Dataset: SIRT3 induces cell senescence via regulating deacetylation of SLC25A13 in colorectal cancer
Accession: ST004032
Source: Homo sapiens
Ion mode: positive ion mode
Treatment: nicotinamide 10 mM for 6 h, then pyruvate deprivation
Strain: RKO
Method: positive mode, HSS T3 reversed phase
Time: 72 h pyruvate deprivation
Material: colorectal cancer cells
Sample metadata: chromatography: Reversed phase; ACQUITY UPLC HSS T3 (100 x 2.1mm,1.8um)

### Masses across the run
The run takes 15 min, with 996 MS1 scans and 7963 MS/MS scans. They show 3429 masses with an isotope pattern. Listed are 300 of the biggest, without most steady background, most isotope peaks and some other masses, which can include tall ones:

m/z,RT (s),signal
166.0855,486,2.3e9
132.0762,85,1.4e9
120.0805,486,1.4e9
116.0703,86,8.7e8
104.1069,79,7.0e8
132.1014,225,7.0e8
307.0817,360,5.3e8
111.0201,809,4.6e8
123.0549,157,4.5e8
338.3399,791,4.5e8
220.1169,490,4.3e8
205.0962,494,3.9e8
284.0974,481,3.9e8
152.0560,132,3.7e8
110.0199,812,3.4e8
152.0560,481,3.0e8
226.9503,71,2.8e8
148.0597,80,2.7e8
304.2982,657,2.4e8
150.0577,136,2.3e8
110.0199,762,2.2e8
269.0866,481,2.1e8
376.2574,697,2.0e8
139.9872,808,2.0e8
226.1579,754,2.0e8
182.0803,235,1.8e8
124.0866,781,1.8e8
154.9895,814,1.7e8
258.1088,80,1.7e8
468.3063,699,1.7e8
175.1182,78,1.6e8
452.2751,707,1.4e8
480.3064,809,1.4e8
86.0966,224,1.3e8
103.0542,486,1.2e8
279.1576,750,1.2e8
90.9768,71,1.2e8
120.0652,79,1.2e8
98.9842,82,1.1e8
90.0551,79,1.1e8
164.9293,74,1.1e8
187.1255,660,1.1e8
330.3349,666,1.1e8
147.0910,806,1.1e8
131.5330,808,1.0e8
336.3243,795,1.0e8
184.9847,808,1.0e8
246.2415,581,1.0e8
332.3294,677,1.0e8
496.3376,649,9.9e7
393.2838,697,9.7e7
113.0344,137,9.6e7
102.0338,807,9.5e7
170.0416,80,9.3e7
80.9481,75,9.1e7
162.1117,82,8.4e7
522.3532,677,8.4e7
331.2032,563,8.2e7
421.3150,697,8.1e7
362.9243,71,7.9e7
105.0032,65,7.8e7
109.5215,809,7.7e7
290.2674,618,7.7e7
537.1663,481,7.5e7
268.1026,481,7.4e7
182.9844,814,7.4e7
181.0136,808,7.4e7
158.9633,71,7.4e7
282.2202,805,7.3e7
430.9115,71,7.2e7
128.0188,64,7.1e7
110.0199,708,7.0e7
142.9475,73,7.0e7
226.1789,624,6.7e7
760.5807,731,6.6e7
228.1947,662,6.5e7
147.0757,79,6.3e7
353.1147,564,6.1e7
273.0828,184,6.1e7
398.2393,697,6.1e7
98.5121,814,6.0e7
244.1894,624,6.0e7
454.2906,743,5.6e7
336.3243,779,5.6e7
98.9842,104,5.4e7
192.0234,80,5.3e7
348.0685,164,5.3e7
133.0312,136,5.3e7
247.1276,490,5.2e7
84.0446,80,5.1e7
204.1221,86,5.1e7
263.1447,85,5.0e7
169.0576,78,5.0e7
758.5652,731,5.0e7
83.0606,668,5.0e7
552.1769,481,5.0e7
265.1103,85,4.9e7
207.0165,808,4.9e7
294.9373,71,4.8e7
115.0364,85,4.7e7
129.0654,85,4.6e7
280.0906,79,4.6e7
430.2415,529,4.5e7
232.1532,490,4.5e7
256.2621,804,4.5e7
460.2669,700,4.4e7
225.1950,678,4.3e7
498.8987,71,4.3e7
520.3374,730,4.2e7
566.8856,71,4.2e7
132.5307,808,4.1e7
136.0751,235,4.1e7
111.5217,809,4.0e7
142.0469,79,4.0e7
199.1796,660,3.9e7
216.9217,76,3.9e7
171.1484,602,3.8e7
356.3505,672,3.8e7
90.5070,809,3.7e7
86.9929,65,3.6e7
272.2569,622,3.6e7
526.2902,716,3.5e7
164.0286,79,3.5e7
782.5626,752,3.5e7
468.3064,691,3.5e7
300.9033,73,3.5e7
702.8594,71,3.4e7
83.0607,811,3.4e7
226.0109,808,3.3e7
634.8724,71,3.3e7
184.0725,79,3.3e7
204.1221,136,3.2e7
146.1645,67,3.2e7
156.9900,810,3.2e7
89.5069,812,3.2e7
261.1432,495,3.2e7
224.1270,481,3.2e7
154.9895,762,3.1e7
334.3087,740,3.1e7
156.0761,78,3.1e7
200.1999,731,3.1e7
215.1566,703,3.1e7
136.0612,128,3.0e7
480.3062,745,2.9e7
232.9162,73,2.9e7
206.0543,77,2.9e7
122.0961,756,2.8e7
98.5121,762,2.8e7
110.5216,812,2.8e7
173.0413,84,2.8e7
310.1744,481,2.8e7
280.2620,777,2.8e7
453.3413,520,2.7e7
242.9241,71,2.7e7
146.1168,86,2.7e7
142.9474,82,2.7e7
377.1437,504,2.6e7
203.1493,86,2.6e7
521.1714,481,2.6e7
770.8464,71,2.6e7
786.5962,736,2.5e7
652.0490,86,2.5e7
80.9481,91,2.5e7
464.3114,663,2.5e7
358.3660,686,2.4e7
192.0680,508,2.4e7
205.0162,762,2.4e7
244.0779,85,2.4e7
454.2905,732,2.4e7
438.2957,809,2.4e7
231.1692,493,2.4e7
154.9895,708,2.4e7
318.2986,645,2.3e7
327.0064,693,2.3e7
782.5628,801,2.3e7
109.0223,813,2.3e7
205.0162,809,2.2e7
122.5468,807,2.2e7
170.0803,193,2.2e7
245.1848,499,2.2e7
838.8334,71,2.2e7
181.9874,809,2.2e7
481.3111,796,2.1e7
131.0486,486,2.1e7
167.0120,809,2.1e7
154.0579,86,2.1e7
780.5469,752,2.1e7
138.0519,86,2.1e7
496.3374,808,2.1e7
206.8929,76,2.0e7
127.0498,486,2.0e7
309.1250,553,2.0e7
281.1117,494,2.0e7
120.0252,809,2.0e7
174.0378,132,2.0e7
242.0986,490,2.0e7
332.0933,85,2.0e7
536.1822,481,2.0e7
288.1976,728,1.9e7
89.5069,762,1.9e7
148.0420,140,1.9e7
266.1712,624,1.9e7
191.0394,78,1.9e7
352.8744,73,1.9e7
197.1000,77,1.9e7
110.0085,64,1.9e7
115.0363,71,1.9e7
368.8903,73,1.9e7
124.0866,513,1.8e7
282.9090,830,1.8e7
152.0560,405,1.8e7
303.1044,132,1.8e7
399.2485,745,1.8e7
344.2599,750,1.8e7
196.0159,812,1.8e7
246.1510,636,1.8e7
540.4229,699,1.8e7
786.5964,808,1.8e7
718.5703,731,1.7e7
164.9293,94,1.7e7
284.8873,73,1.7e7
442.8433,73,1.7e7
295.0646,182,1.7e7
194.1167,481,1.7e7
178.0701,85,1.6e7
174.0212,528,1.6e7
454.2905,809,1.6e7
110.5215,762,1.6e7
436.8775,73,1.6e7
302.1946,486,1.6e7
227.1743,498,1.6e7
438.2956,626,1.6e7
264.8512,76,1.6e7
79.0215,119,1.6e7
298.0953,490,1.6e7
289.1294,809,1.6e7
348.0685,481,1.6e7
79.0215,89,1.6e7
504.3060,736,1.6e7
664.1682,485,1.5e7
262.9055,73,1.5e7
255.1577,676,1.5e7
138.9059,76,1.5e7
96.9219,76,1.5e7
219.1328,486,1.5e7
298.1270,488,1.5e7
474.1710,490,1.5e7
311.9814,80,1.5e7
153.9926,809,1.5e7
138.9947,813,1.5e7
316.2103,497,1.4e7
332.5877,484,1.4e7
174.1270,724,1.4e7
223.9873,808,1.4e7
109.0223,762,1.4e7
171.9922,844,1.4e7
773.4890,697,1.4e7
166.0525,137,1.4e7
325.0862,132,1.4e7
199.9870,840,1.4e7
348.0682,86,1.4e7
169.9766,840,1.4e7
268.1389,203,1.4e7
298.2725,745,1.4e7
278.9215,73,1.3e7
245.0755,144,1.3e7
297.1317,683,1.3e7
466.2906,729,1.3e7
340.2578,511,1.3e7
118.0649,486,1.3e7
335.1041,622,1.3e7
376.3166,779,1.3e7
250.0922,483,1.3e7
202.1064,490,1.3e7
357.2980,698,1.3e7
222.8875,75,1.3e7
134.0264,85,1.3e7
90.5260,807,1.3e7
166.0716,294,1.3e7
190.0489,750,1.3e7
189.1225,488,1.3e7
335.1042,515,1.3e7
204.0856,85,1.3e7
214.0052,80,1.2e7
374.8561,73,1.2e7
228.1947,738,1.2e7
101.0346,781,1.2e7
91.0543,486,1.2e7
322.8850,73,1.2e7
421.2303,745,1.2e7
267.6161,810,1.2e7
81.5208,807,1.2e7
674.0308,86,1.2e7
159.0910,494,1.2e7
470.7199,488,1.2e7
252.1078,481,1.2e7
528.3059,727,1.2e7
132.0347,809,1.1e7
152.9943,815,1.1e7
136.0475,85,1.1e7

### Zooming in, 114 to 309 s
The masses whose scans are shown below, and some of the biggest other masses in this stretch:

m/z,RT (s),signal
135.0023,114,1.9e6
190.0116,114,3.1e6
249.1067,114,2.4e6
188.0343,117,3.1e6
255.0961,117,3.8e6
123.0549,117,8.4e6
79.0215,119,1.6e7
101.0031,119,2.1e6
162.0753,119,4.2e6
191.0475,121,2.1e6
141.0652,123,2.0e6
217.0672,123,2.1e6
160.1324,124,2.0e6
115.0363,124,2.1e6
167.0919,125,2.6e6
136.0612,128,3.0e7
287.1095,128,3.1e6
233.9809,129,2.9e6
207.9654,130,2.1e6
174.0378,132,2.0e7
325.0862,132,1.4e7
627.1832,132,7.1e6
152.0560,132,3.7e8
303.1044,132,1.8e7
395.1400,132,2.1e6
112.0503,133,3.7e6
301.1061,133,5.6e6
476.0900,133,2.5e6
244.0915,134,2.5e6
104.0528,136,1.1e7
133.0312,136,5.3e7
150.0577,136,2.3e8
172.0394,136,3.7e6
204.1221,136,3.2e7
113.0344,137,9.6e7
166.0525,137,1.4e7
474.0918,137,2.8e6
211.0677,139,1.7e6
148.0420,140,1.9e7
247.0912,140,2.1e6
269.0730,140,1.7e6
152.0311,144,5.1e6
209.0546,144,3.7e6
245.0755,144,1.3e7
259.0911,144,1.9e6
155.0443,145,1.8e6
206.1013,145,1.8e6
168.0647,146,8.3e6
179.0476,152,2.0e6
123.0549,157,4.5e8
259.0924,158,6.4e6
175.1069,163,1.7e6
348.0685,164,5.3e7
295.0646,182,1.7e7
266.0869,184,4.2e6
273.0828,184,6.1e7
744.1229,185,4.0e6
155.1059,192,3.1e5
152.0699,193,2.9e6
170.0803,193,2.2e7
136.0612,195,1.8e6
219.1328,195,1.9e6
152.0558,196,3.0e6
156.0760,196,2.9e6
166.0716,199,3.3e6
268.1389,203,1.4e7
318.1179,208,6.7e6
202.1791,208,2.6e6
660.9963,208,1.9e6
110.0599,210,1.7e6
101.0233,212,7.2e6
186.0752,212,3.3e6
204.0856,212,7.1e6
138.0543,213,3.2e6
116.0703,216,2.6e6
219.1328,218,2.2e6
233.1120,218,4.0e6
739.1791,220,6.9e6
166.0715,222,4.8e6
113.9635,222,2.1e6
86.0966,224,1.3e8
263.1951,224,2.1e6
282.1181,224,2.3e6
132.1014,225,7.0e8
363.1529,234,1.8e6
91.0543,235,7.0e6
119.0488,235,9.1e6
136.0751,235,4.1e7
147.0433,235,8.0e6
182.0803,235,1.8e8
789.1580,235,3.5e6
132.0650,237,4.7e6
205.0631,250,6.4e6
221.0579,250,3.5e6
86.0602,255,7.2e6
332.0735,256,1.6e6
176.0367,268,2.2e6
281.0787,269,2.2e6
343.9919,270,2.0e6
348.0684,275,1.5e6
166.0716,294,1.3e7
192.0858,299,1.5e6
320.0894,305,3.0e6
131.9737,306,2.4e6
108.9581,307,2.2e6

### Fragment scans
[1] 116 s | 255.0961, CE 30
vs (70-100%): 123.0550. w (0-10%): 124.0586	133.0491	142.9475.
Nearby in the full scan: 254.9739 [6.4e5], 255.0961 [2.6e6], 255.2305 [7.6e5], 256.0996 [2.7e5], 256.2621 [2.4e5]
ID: Nicotinamide riboside, C11H15N2O5, [M]+, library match (level 2). SMILES NC(=O)c1ccc[n+](C2OC(CO)C(O)C2O)c1.
Annotated peaks: 123.0550 C6H7N2O+; 133.0491 C5H9O4+

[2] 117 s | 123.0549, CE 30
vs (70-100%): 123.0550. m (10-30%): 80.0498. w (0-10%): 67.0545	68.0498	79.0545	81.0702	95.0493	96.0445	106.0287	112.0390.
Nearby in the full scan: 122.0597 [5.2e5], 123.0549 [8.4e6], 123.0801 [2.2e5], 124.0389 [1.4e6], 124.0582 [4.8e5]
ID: Composition C6H7N2O+; not identified further. (p = 1.00).
Annotated peaks: 67.0545 C5H7+; 68.0498 C4H6N+; 80.0498 C5H6N+; 96.0445 C5H6NO+; 106.0287 C6H4NO+; 123.0550 C6H7N2O+ (precursor)

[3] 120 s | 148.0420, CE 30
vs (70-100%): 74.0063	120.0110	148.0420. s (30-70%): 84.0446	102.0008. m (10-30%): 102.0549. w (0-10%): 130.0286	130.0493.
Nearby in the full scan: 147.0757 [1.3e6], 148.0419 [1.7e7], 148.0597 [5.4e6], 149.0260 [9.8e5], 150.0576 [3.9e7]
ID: Composition C5H10NO2S+; not identified further. (p = 0.94). Likely class: Carboxylic acids and derivatives.
Annotated peaks: 74.0063 C2H4NS+; 84.0446 C4H6NO+; 102.0008 C3H4NOS+; 102.0549 C4H8NO2+; 120.0110 C3H6NO2S+; 148.0420 C5H10NO2S+ (precursor)

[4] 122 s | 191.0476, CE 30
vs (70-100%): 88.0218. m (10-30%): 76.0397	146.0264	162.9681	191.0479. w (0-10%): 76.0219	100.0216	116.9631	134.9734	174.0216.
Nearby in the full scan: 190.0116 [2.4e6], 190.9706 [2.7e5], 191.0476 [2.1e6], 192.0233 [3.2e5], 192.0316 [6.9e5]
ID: Likely formula C6H10N2O3S ([M+H]+, ion C6H11N2O3S+). (p = 0.96).
Ranked candidates for C6H10N2O3S [M+H]+: 2-[[(4R)-1,3-thiazolidine-4-carbonyl]amino]acetic acid, O=C(O)CNC(=O)C1CSCN1 (in silico) 0.19; not listed 0.81
Annotated peaks: 76.0219 C2H6NS+; 76.0397 C2H6NO2+; 88.0218 C3H6NS+; 146.0264 C5H8NO2S+; 174.0216 C6H8NO3S+; 191.0479 C6H11N2O3S+ (precursor)

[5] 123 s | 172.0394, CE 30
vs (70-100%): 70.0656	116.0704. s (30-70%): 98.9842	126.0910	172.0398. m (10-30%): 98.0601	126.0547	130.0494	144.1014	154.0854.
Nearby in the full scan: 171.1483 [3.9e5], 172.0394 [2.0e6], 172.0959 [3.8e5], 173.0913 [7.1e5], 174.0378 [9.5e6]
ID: Composition C5H11NNaO2S+; not identified further. Another ion of the same compound would help confirm this. (p = 0.98).
Annotated peaks: 70.0656 C4H8N+; 98.0601 C5H8NO+; 116.0704 C5H10NO2+; 172.0398 C5H11NNaO2S+ (precursor)

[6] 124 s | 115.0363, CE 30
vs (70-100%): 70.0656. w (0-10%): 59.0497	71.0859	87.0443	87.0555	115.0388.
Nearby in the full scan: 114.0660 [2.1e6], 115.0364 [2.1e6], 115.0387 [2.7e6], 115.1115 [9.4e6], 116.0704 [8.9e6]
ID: Not annotated. The spectrum may be mixed.

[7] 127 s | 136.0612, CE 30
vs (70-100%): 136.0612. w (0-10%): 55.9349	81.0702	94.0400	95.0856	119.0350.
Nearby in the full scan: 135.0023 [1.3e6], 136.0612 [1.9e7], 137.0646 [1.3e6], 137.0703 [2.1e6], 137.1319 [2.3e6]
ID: Composition C5H6N5+; not identified further. (p = 1.00). Likely class: Imidazopyrimidines.
Annotated peaks: 94.0400 C4H4N3+; 119.0350 C5H3N4+; 136.0612 C5H6N5+ (precursor)

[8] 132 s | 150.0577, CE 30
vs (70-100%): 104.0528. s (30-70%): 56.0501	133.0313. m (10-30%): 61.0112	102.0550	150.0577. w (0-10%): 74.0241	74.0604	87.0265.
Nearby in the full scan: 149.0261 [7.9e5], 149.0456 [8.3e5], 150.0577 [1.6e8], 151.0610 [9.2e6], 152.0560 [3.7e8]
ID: [M+H]+ of Methionine (C5H11NO2S); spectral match. CSCCC(N)C(=O)O.
Annotated peaks: 56.0501 C3H6N+; 61.0112 C2H5S+; 74.0241 C2H4NO2+; 74.0604 C3H8NO+; 87.0265 C4H7S+; 102.0550 C4H8NO2+; 104.0528 C4H10NS+; 133.0313 C5H9O2S+; 150.0577 C5H12NO2S+ (precursor)

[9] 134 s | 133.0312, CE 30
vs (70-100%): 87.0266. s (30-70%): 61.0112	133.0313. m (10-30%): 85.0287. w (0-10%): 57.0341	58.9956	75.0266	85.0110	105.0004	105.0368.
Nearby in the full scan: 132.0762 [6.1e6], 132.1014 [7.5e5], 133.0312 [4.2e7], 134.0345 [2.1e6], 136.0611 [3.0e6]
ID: Comes out with scan 8, and together they fit one molecule, C5H11NO2S, as [M+H]+ there and [M+H-NH3]+ here. So this ion is probably C5H9O2S+.
Ranked candidates for C5H8O2S [M+H]+: 3-methylsulfanyloxolan-2-one, CSC1CCOC1=O 0.42; not listed 0.58
Annotated peaks: 57.0341 C3H5O+; 58.9956 C2H3S+; 61.0112 C2H5S+; 75.0266 C3H7S+; 85.0110 C4H5S+; 85.0287 C4H5O2+; 87.0266 C4H7S+; 105.0004 C3H5O2S+; 105.0368 C4H9OS+; 133.0313 C5H9O2S+ (precursor)

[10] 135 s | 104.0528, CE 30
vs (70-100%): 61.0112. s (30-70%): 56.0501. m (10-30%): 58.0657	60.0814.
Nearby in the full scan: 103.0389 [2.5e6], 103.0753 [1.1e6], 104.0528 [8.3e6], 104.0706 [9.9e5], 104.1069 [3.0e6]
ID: Appears at about the same time as scan 8, whose fragments include this mass, so it may be a piece formed before the scan. From this scan alone: Composition C4H10NS+; not identified further. Possibly formed in the source. (p = 1.00).
Annotated peaks: 56.0501 C3H6N+; 58.0657 C3H8N+; 60.0814 C3H10N+; 61.0112 C2H5S+

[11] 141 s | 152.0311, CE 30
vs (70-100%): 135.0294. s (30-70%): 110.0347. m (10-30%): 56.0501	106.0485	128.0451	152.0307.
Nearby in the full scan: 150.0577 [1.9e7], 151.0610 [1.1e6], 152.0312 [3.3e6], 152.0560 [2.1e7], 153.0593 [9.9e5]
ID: Composition C5H7NNaO3+; not identified further. Another ion of the same compound would help confirm this. (p = 0.95).
Annotated peaks: 56.0501 C3H6N+; 152.0307 C5H7NNaO3+ (precursor)

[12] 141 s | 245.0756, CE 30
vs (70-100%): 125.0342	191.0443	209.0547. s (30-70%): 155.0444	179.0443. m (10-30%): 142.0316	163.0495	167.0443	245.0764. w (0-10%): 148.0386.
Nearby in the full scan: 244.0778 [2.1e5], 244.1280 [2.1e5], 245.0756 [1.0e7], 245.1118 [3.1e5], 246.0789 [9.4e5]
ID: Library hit: Pseudouridine; C9H12N2O6; [M+H]+; O=c1[nH]cc(C2OC(CO)C(O)C2O)c(=O)[nH]1.
Annotated peaks: 125.0342 C5H5N2O2+; 148.0386 C8H6NO2+; 155.0444 C6H7N2O3+; 163.0495 C8H7N2O2+; 167.0443 C7H7N2O3+; 179.0443 C8H7N2O3+; 191.0443 C9H7N2O3+; 209.0547 C9H9N2O4+; 245.0764 C9H13N2O6+ (precursor)

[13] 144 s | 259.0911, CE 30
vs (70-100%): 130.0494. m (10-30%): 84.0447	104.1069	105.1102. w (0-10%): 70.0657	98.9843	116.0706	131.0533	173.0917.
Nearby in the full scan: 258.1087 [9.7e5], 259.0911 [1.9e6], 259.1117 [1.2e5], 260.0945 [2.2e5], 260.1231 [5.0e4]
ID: Composition C10H15N2O6+; not identified further. (p = 1.00).
Annotated peaks: 70.0657 C4H8N+; 84.0447 C4H6NO+; 116.0706 C5H10NO2+; 130.0494 C5H8NO3+; 173.0917 C7H13N2O3+

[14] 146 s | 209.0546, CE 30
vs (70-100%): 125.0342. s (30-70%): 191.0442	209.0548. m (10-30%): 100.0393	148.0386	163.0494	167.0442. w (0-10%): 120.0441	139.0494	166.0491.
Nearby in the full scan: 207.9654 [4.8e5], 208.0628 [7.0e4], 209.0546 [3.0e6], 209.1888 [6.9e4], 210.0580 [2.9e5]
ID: Appears at about the same time as scan 12, and the two masses fit one molecule, C9H12N2O6, as [M+H]+ there and [M+H-2H2O]+ here. That would make the ion C9H9N2O4+.
Annotated peaks: 100.0393 C4H6NO2+; 120.0441 C7H6NO+; 125.0342 C5H5N2O2+; 139.0494 C6H7N2O2+; 148.0386 C8H6NO2+; 163.0494 C8H7N2O2+; 166.0491 C8H8NO3+; 167.0442 C7H7N2O3+; 191.0442 C9H7N2O3+; 209.0548 C9H9N2O4+ (precursor)

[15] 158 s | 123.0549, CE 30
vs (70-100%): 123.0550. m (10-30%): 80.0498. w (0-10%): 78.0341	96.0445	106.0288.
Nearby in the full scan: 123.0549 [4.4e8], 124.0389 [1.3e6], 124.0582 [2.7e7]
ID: Likely Nicotinamide, NC(=O)c1cccnc1 (C6H6N2O, [M+H]+). (p = 0.89).
Ranked candidates for C6H6N2O [M+H]+: Nicotinamide, NC(=O)c1cccnc1 0.89; not listed 0.11
Annotated peaks: 78.0341 C5H4N+; 80.0498 C5H6N+; 96.0445 C5H6NO+; 106.0288 C6H4NO+; 123.0550 C6H7N2O+ (precursor)

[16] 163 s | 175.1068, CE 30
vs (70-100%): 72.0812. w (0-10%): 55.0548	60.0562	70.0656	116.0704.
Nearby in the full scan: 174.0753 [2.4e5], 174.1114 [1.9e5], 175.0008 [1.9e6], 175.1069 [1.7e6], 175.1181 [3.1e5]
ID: Likely formula C7H14N2O3 ([M+H]+, ion C7H15N2O3+). (p = 0.98). Likely class: Carboxylic acids and derivatives.
Ranked candidates for C7H14N2O3 [M+H]+: val-gly, CC(C)C(N)C(=O)NCC(=O)O 0.27; Gly-Val, CC(C)C(NC(=O)CN)C(=O)O 0.14; not listed 0.59
Annotated peaks: 70.0656 C4H8N+; 72.0812 C4H10N+

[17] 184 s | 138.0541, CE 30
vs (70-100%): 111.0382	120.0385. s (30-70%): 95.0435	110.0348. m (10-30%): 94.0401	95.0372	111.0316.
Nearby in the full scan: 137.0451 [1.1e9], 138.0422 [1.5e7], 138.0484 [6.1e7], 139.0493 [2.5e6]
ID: Fragments with one fitting formula: 110.0348 C4H4N3O+, 94.0401 C4H4N3+. The spectrum may be mixed.

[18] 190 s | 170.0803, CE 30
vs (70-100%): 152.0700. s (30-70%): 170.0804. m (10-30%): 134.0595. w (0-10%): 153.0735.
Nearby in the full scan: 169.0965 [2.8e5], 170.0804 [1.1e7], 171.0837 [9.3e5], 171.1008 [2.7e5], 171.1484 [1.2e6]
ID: C8H11NO3, seen as [M+H]+; assigned to pyridoxine, Cc1ncc(CO)c(CO)c1O. (p = 0.90).
Ranked candidates for C8H11NO3 [M+H]+: pyridoxine, Cc1ncc(CO)c(CO)c1O 0.90; not listed 0.10
Annotated peaks: 134.0595 C8H8NO+; 152.0700 C8H10NO2+; 170.0804 C8H12NO3+ (precursor)

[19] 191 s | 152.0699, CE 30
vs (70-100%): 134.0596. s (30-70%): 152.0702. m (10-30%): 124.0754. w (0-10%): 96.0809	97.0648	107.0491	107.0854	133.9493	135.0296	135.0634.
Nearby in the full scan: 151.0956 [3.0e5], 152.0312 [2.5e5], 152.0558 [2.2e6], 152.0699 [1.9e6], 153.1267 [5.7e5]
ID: Comes out with scan 18, and together they fit one molecule, C8H11NO3, as [M+H]+ there and [M+H-H2O]+ here. The ion is then C8H10NO2+.
Annotated peaks: 96.0809 C6H10N+; 97.0648 C6H9O+; 107.0491 C7H7O+; 124.0754 C7H10NO+; 134.0596 C8H8NO+; 152.0702 C8H10NO2+ (precursor)

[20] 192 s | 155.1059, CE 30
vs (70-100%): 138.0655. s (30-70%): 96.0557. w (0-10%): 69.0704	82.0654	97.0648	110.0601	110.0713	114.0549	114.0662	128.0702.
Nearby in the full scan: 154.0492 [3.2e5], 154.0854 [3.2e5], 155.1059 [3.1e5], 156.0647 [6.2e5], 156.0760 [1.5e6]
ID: Tentative composition C9H15O2+. Much of the strong signal is not assigned to this ion. The spectrum may be mixed.

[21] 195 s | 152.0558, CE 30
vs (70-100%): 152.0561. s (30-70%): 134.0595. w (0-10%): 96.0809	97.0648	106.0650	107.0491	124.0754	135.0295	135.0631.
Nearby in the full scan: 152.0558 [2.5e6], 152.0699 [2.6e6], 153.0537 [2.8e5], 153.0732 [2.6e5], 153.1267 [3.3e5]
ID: Tentative composition C5H6N5O+. The spectrum may be mixed.

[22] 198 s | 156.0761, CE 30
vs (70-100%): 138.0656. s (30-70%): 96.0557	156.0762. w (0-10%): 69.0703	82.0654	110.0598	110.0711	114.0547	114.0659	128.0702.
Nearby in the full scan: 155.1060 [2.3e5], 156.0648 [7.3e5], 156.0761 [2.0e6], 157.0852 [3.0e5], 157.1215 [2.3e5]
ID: Likely formula C6H9N3O2 ([M+H]+, ion C6H10N3O2+). (p = 0.95).
Ranked candidates for C6H9N3O2 [M+H]+: 3-(2-amino-1H-imidazol-5-yl)propanoic acid, Nc1ncc(CCC(=O)O)[nH]1 0.22; not listed 0.78
Annotated peaks: 96.0557 C4H6N3+; 110.0711 C5H8N3+; 114.0547 C5H8NO2+; 114.0659 C4H8N3O+; 138.0656 C6H8N3O+; 156.0762 C6H10N3O2+ (precursor)

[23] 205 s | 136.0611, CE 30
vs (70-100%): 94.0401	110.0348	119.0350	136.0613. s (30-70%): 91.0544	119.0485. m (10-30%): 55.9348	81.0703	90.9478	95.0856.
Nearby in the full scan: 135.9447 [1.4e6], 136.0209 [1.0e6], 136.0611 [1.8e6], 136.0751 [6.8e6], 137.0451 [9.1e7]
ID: Composition C5H6N5+; not identified further. The spectrum may be mixed.

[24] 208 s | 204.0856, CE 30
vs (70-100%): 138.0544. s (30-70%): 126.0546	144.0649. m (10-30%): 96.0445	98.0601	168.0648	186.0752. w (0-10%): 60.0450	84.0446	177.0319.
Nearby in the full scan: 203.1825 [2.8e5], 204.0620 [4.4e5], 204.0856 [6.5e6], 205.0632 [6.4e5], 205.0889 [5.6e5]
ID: Composition C8H14NO5+; not identified further. (p = 1.00).
Annotated peaks: 60.0450 C2H6NO+; 84.0446 C4H6NO+; 96.0445 C5H6NO+; 98.0601 C5H8NO+; 126.0546 C6H8NO2+; 138.0544 C7H8NO2+; 144.0649 C6H10NO3+; 168.0648 C8H10NO3+; 186.0752 C8H12NO4+

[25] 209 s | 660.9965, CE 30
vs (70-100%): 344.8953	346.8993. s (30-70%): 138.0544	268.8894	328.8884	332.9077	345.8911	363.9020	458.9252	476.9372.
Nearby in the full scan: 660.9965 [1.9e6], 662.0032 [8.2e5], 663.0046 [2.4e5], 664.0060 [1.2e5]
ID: Likely inorganic or metal-containing ion. (p = 0.80)

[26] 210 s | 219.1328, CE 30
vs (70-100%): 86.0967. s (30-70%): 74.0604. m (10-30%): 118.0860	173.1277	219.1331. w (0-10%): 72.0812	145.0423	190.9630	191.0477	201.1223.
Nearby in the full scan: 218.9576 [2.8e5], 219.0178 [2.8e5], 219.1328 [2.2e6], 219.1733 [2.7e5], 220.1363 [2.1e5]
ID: Likely formula C9H18N2O4 ([M+H]+, ion C9H19N2O4+). (p = 0.96).
Ranked candidates for C9H18N2O4 [M+H]+: Leu-Ser, CC(C)CC(N)C(=O)NC(CO)C(=O)O 0.14; isoleucylserine, CCC(C)C(N)C(=O)NC(CO)C(=O)O 0.07; not listed 0.79
Annotated peaks: 72.0812 C4H10N+; 74.0604 C3H8NO+; 86.0967 C5H12N+; 118.0860 C5H12NO2+; 173.1277 C8H17N2O2+; 201.1223 C9H17N2O3+; 219.1331 C9H19N2O4+ (precursor)

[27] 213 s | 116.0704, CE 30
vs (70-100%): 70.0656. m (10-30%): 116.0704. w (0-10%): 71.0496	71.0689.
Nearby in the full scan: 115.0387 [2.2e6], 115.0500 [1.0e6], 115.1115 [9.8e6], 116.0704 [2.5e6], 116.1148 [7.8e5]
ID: Likely Proline, O=C(O)C1CCCN1 (C5H9NO2, [M+H]+). (p = 0.90). Likely class: Carboxylic acids and derivatives.
Ranked candidates for C5H9NO2 [M+H]+: Proline, O=C(O)C1CCCN1 0.90; not listed 0.10
Annotated peaks: 70.0656 C4H8N+ pyrrolinium (proline/pyrrolidine immonium); 116.0704 C5H10NO2+ (precursor)

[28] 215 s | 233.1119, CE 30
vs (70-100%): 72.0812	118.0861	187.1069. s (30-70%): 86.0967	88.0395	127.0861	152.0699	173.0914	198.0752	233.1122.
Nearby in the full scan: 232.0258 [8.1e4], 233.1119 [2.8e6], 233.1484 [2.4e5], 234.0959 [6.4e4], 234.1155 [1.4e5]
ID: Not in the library, but it fragments like aspartylleucine (CC(C)CC(NC(=O)C(N)CC(=O)O)C(=O)O) offset by -14.0157 = -CH2. 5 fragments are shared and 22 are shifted. Formula C9H16N2O5, [M+H]+. Likely change: one CH2 fewer (demethylated form or lower homolog). The formula is firmer than the structure.
Annotated peaks: 72.0812 C4H10N+; 86.0967 C5H12N+; 88.0395 C3H6NO2+; 118.0861 C5H12NO2+; 127.0861 C6H11N2O+; 152.0699 C8H10NO2+; 173.0914 C7H13N2O3+; 187.1069 C8H15N2O3+; 198.0752 C9H12NO4+; 233.1122 C9H17N2O5+ (precursor)

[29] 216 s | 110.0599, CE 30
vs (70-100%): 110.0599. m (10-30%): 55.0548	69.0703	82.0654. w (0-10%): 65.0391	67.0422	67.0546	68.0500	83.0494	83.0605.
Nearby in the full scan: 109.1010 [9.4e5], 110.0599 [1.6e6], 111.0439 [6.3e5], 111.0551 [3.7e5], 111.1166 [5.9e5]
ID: Likely formula C6H7NO ([M+H]+, ion C6H8NO+). (p = 0.72).
Annotated peaks: 55.0548 C4H7+; 65.0391 C5H5+; 67.0546 C5H7+; 68.0500 C4H6N+; 82.0654 C5H8N+; 83.0494 C5H7O+; 110.0599 C6H8NO+ (precursor)

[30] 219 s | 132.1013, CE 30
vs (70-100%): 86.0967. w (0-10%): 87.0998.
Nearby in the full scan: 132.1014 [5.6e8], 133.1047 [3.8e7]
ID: [M+H]+ of C6H13NO2; a weak lead is Leucine, CC(C)CC(N)C(=O)O or something close to it. (p = 0.56).
Annotated peaks: 86.0967 C5H12N+

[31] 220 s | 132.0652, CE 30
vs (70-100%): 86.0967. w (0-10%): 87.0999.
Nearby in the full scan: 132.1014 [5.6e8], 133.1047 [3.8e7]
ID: Tentative composition C5H10NO3+. Much of the strong signal is not assigned to this ion. The spectrum may be mixed.

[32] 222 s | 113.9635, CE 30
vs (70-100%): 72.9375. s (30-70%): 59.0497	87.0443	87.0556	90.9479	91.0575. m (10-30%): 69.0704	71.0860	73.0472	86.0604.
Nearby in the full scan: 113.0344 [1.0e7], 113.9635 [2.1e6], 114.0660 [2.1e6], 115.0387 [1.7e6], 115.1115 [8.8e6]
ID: No annotation. The spectrum may be mixed.

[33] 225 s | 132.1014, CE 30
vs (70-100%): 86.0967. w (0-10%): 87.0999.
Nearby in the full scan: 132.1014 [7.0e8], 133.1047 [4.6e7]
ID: [M+H]+ of C6H13NO2; a weak lead is Leucine, CC(C)CC(N)C(=O)O or something close to it. (p = 0.56). Likely class: Carboxylic acids and derivatives.
Annotated peaks: 86.0967 C5H12N+

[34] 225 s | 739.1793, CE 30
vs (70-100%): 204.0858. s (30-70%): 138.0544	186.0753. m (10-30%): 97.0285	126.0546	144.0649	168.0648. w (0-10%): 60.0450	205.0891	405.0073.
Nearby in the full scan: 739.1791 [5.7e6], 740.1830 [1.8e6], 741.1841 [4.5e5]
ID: Fragments with one fitting formula: 144.0649 C6H10NO3+, 138.0544 C7H8NO2+, 126.0546 C6H8NO2+, 97.0285 C5H5O2+.

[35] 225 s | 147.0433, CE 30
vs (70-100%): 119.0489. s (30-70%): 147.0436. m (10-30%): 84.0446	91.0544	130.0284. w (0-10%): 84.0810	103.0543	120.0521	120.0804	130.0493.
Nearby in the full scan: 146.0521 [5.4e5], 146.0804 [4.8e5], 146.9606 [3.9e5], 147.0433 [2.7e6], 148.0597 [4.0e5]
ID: Composition C9H7O2+; not identified further. Possibly formed in the source. (p = 0.98).
Annotated peaks: 91.0544 C7H7+; 103.0543 C8H7+; 119.0489 C8H7O+; 147.0436 C9H7O2+ (precursor)

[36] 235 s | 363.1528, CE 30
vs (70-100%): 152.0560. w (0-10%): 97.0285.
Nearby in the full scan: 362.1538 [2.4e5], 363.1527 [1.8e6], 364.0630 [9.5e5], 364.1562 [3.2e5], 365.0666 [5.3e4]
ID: [2M+H]+ of C9H11NO3; best candidate, uncertain: Tyrosine, NC(Cc1ccc(O)cc1)C(=O)O. Another ion of the same compound would help confirm this. (p = 0.55).
Annotated peaks: 97.0285 C5H5O2+; 152.0560 C4H10NO5+

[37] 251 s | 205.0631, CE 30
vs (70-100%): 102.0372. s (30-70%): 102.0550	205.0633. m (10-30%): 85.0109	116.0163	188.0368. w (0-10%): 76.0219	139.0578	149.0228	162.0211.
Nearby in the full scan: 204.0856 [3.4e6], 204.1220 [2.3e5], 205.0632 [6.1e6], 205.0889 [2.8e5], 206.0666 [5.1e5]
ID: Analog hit: Cys-gly | NC(CS)C(O)=NCC(=O)O | [M+H]+ | delta +26.0157 | +C2H2. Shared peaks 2, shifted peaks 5. So [M+H]+ of C7H12N2O3S. Most simply C2H2 more (two carbons and a double bond), position undetermined. The formula is firmer than the structure.
Annotated peaks: 76.0219 C2H6NS+; 85.0109 C4H5S+; 102.0372 C4H8NS+; 102.0550 C4H8NO2+; 116.0163 C4H6NOS+; 162.0211 C5H8NO3S+; 188.0368 C7H10NO3S+; 205.0633 C7H13N2O3S+ (precursor)

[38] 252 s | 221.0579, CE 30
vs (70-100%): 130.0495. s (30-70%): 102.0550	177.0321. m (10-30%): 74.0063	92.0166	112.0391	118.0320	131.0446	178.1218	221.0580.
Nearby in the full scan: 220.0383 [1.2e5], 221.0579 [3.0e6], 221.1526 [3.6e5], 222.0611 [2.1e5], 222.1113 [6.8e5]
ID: Tentative composition C7H13N2O4S+. (p = 0.88). Likely class: Carboxylic acids and derivatives.
Annotated peaks: 74.0063 C2H4NS+; 92.0166 C2H6NOS+; 102.0550 C4H8NO2+; 112.0391 C5H6NO2+; 118.0320 C4H8NOS+; 130.0495 C5H8NO3+; 131.0446 C4H7N2O3+; 177.0321 C5H9N2O3S+; 221.0580 C7H13N2O4S+ (precursor)

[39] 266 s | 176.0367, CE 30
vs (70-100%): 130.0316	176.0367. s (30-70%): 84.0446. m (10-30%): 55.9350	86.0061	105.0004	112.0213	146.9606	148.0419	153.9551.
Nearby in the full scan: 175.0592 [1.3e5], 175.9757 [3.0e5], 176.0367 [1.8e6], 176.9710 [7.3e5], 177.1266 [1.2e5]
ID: Composition C6H10NO3S+; not identified further. (p = 1.00).
Ranked candidates: 2-acetyl-1,3-thiazolidine-4-carboxylic acid, CC(=O)C1NC(C(=O)O)CS1 as [M+H]+ 0.35; 2-(1,2-dihydroxyethyl)-1,3-thiazolidine-4-carboxylic acid, O=C(O)C1CSC(C(O)CO)N1 as [M+H-H2O]+ 0.04; O=CCC1NC(C(=O)O)CS1 as [M+H]+ (in silico) 0.03; not listed 0.58
Annotated peaks: 84.0446 C4H6NO+; 86.0061 C3H4NS+; 105.0004 C3H5O2S+; 112.0213 C5H6NS+; 130.0316 C5H8NOS+; 148.0419 C5H10NO2S+; 176.0367 C6H10NO3S+ (precursor)

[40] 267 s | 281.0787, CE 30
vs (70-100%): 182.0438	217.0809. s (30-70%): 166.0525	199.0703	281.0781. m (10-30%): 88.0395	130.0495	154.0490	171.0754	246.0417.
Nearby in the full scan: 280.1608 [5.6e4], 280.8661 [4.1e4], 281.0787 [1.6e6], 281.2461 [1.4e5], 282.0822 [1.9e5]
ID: Losses from the precursor: H2O + NH3 to 246.0417. Fragments with one fitting formula: 130.0495 C5H8NO3+, 88.0395 C3H6NO2+.

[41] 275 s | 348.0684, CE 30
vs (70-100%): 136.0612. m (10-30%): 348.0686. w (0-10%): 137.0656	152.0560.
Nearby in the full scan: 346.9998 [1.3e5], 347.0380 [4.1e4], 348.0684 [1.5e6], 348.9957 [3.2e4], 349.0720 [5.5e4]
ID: [M+H]+, C10H14N5O7P, Nc1ncnc2c1ncn2C1OC(COP(=O)(O)O)C(O)C1O, adenosine 5'-monophosphate [level 2] The spectrum does not separate it from 3'-AMP (Nc1ncnc2c1ncn2C1OC(CO)C(OP(=O)(O)O)C1O).

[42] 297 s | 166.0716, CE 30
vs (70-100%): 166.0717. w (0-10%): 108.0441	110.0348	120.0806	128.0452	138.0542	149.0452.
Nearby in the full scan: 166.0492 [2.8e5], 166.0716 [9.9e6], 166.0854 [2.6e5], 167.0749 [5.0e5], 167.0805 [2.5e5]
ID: Likely formula C6H7N5O ([M+H]+, ion C6H8N5O+). (p = 0.92).
Ranked candidates for C6H7N5O [M+H]+: 1-Methylguanine, Cn1c(N)nc2nc[nH]c2c1=O 0.22; 2-(methylamino)-1,7-dihydropurin-6-one, CNc1nc2nc[nH]c2c(=O)[nH]1 0.08; Cn1c(=O)[nH]c2[nH]cnc2c1=N 0.03; not listed 0.67
Annotated peaks: 110.0348 C4H4N3O+; 149.0452 C6H5N4O+; 166.0717 C6H8N5O+ (precursor)

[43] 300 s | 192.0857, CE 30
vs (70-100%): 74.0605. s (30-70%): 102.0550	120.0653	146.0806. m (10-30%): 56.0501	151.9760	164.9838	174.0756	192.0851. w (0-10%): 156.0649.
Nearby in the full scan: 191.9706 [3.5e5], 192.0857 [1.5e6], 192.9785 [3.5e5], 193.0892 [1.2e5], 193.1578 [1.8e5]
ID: Likely formula C7H13NO5 ([M+H]+, ion C7H14NO5+). (p = 0.96).
Ranked candidates for C7H13NO5 [M+H]+: N-lactoylthreonine, CC(O)C(=O)NC(C(=O)O)C(C)O 0.17; not listed 0.83
Annotated peaks: 56.0501 C3H6N+; 74.0605 C3H8NO+; 102.0550 C4H8NO2+; 120.0653 C4H10NO3+; 146.0806 C6H12NO3+; 156.0649 C7H10NO3+; 174.0756 C7H12NO4+; 192.0851 C7H14NO5+ (precursor)

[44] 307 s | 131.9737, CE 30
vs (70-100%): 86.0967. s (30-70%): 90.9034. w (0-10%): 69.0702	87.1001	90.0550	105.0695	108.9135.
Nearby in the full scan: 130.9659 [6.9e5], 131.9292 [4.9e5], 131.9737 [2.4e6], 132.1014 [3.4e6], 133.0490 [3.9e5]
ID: Unassigned. The spectrum may be mixed.

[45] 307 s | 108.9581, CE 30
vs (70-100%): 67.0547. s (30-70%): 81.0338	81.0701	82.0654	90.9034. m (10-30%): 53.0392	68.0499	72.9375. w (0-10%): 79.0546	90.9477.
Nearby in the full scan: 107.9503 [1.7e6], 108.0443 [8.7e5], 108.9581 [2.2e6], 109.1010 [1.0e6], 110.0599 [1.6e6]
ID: Unassigned. The spectrum may be mixed.

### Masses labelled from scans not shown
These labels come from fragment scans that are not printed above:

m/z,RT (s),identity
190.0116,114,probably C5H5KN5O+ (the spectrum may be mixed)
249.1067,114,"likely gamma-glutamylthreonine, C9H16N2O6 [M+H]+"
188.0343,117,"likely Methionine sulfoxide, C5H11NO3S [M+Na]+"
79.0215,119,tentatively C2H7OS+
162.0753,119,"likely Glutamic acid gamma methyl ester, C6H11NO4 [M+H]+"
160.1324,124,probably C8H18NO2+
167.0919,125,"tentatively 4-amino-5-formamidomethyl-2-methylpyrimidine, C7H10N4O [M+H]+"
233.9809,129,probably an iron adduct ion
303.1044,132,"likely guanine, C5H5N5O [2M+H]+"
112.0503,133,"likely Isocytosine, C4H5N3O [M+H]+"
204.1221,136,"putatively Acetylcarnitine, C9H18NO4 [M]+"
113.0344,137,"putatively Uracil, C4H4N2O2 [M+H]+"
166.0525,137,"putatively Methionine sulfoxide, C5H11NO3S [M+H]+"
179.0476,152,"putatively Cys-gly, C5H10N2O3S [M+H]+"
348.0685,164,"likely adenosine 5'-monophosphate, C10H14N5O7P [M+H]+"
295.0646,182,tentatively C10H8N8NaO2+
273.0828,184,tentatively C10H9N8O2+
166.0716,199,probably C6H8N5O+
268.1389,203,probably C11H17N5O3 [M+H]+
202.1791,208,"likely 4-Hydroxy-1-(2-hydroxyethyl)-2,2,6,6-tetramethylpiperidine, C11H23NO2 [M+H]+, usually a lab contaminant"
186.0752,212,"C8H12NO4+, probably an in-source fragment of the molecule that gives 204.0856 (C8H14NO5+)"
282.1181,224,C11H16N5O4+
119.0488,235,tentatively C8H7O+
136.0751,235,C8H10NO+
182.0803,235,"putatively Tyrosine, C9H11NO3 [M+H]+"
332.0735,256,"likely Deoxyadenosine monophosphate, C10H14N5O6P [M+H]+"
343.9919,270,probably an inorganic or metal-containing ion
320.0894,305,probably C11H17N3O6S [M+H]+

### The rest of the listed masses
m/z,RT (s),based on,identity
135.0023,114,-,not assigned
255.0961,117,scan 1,"putatively Nicotinamide riboside, C11H15N2O5 [M]+"
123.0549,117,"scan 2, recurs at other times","C6H7N2O+ (perhaps background, or a peak's tail)"
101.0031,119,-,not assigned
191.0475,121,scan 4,probably C6H10N2O3S [M+H]+
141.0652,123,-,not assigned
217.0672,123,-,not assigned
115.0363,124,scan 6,not assigned
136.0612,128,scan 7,C5H6N5+
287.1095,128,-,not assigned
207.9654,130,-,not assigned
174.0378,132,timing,probably [M+Na]+ of the molecule that gives 303.1044 (likely guanine)
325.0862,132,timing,probably [2M+Na]+ of the molecule that gives 303.1044 (likely guanine)
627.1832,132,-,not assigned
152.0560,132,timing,probably [M+H]+ of the molecule that gives 303.1044 (likely guanine)
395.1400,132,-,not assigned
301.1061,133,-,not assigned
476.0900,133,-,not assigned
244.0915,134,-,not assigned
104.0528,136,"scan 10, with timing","C4H10NS+, probably an in-source fragment of the molecule that gives 150.0577 (putatively Methionine)"
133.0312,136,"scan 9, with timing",probably [M+H-NH3]+ of the molecule that gives 150.0577 (putatively Methionine)
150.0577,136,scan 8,"putatively Methionine, C5H11NO2S [M+H]+"
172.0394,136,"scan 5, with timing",probably [M+Na]+ of the molecule that gives 150.0577 (putatively Methionine)
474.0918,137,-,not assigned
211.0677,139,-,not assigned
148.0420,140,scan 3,C5H10NO2S+
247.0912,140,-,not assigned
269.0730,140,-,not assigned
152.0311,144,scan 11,probably C5H7NNaO3+
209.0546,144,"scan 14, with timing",probably [M+H-2H2O]+ of the molecule that gives 245.0755 (putatively Pseudouridine)
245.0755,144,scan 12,"putatively Pseudouridine, C9H12N2O6 [M+H]+"
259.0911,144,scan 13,C10H15N2O6+
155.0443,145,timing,probably an in-source fragment of the molecule that gives 245.0755 (putatively Pseudouridine)
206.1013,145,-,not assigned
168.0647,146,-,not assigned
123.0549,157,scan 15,"likely Nicotinamide, C6H6N2O [M+H]+"
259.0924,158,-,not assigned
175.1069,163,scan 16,probably C7H14N2O3 [M+H]+
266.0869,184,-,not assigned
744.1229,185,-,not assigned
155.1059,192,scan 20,tentatively C9H15O2+ (the spectrum may be mixed)
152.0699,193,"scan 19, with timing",probably [M+H-H2O]+ of the molecule that gives 170.0803 (pyridoxine)
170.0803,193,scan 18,"pyridoxine, C8H11NO3 [M+H]+"
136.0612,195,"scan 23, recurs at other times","probably C5H6N5+ (the spectrum may be mixed) (perhaps background, or a peak's tail)"
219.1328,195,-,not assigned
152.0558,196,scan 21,tentatively C5H6N5O+ (the spectrum may be mixed)
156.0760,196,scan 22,probably C6H9N3O2 [M+H]+
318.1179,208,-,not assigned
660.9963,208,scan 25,probably an inorganic or metal-containing ion
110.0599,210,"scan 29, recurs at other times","probably C6H7NO [M+H]+ (perhaps background, or a peak's tail)"
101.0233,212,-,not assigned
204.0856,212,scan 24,C8H14NO5+
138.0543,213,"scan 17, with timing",probably an in-source fragment of the molecule that gives 204.0856 (C8H14NO5+)
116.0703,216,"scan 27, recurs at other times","likely Proline, C5H9NO2 [M+H]+ (perhaps background, or a peak's tail)"
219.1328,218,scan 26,probably C9H18N2O4 [M+H]+
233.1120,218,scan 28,probably C9H16N2O5 [M+H]+
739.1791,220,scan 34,not assigned
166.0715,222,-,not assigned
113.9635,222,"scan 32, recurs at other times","not assigned (perhaps background, or a peak's tail)"
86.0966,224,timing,probably an in-source fragment of the molecule that gives 132.1014 (tentatively Leucine or an isomer)
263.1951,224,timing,probably [2M+H]+ of the molecule that gives 132.1014 (tentatively Leucine or an isomer)
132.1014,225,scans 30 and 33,"tentatively Leucine or an isomer, C6H13NO2 [M+H]+"
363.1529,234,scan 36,"tentatively Tyrosine, C9H11NO3 [2M+H]+"
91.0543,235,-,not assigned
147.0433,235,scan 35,probably C9H7O2+
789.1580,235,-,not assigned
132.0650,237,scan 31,tentatively C5H10NO3+ (the spectrum may be mixed)
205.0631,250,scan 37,probably C7H12N2O3S [M+H]+
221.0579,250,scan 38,tentatively C7H13N2O4S+
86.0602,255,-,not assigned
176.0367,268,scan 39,C6H10NO3S+
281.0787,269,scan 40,not assigned
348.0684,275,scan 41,"putatively adenosine 5'-monophosphate or an isomer, C10H14N5O7P [M+H]+"
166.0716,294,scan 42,probably C6H7N5O [M+H]+
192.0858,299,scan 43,probably C7H13NO5 [M+H]+
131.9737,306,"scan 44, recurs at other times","not assigned (perhaps background, or a peak's tail)"
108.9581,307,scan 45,not assigned

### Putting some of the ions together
- At 132 s, 4 masses probably come from one molecule, likely guanine (C5H5N5O): 303.1044 [2M+H]+, 152.0560 [M+H]+, 174.0378 [M+Na]+ and 325.0862 [2M+Na]+.
- At 136 s, 4 masses probably come from one molecule, putatively Methionine (C5H11NO2S): 150.0577 [M+H]+, 172.0394 [M+Na]+, 133.0312 [M+H-NH3]+ and 104.0528 fragment.
- At 144 s, 3 masses probably come from one molecule, putatively Pseudouridine (C9H12N2O6): 245.0755 [M+H]+, 209.0546 [M+H-2H2O]+ and 155.0443 fragment.
- At 193 s, 2 masses probably come from one molecule, pyridoxine (C8H11NO3): 170.0803 [M+H]+ and 152.0699 [M+H-H2O]+.
- At 225 s, 3 masses probably come from one molecule, tentatively Leucine or an isomer (C6H13NO2): 132.1014 [M+H]+, 263.1951 [2M+H]+ and 86.0966 fragment.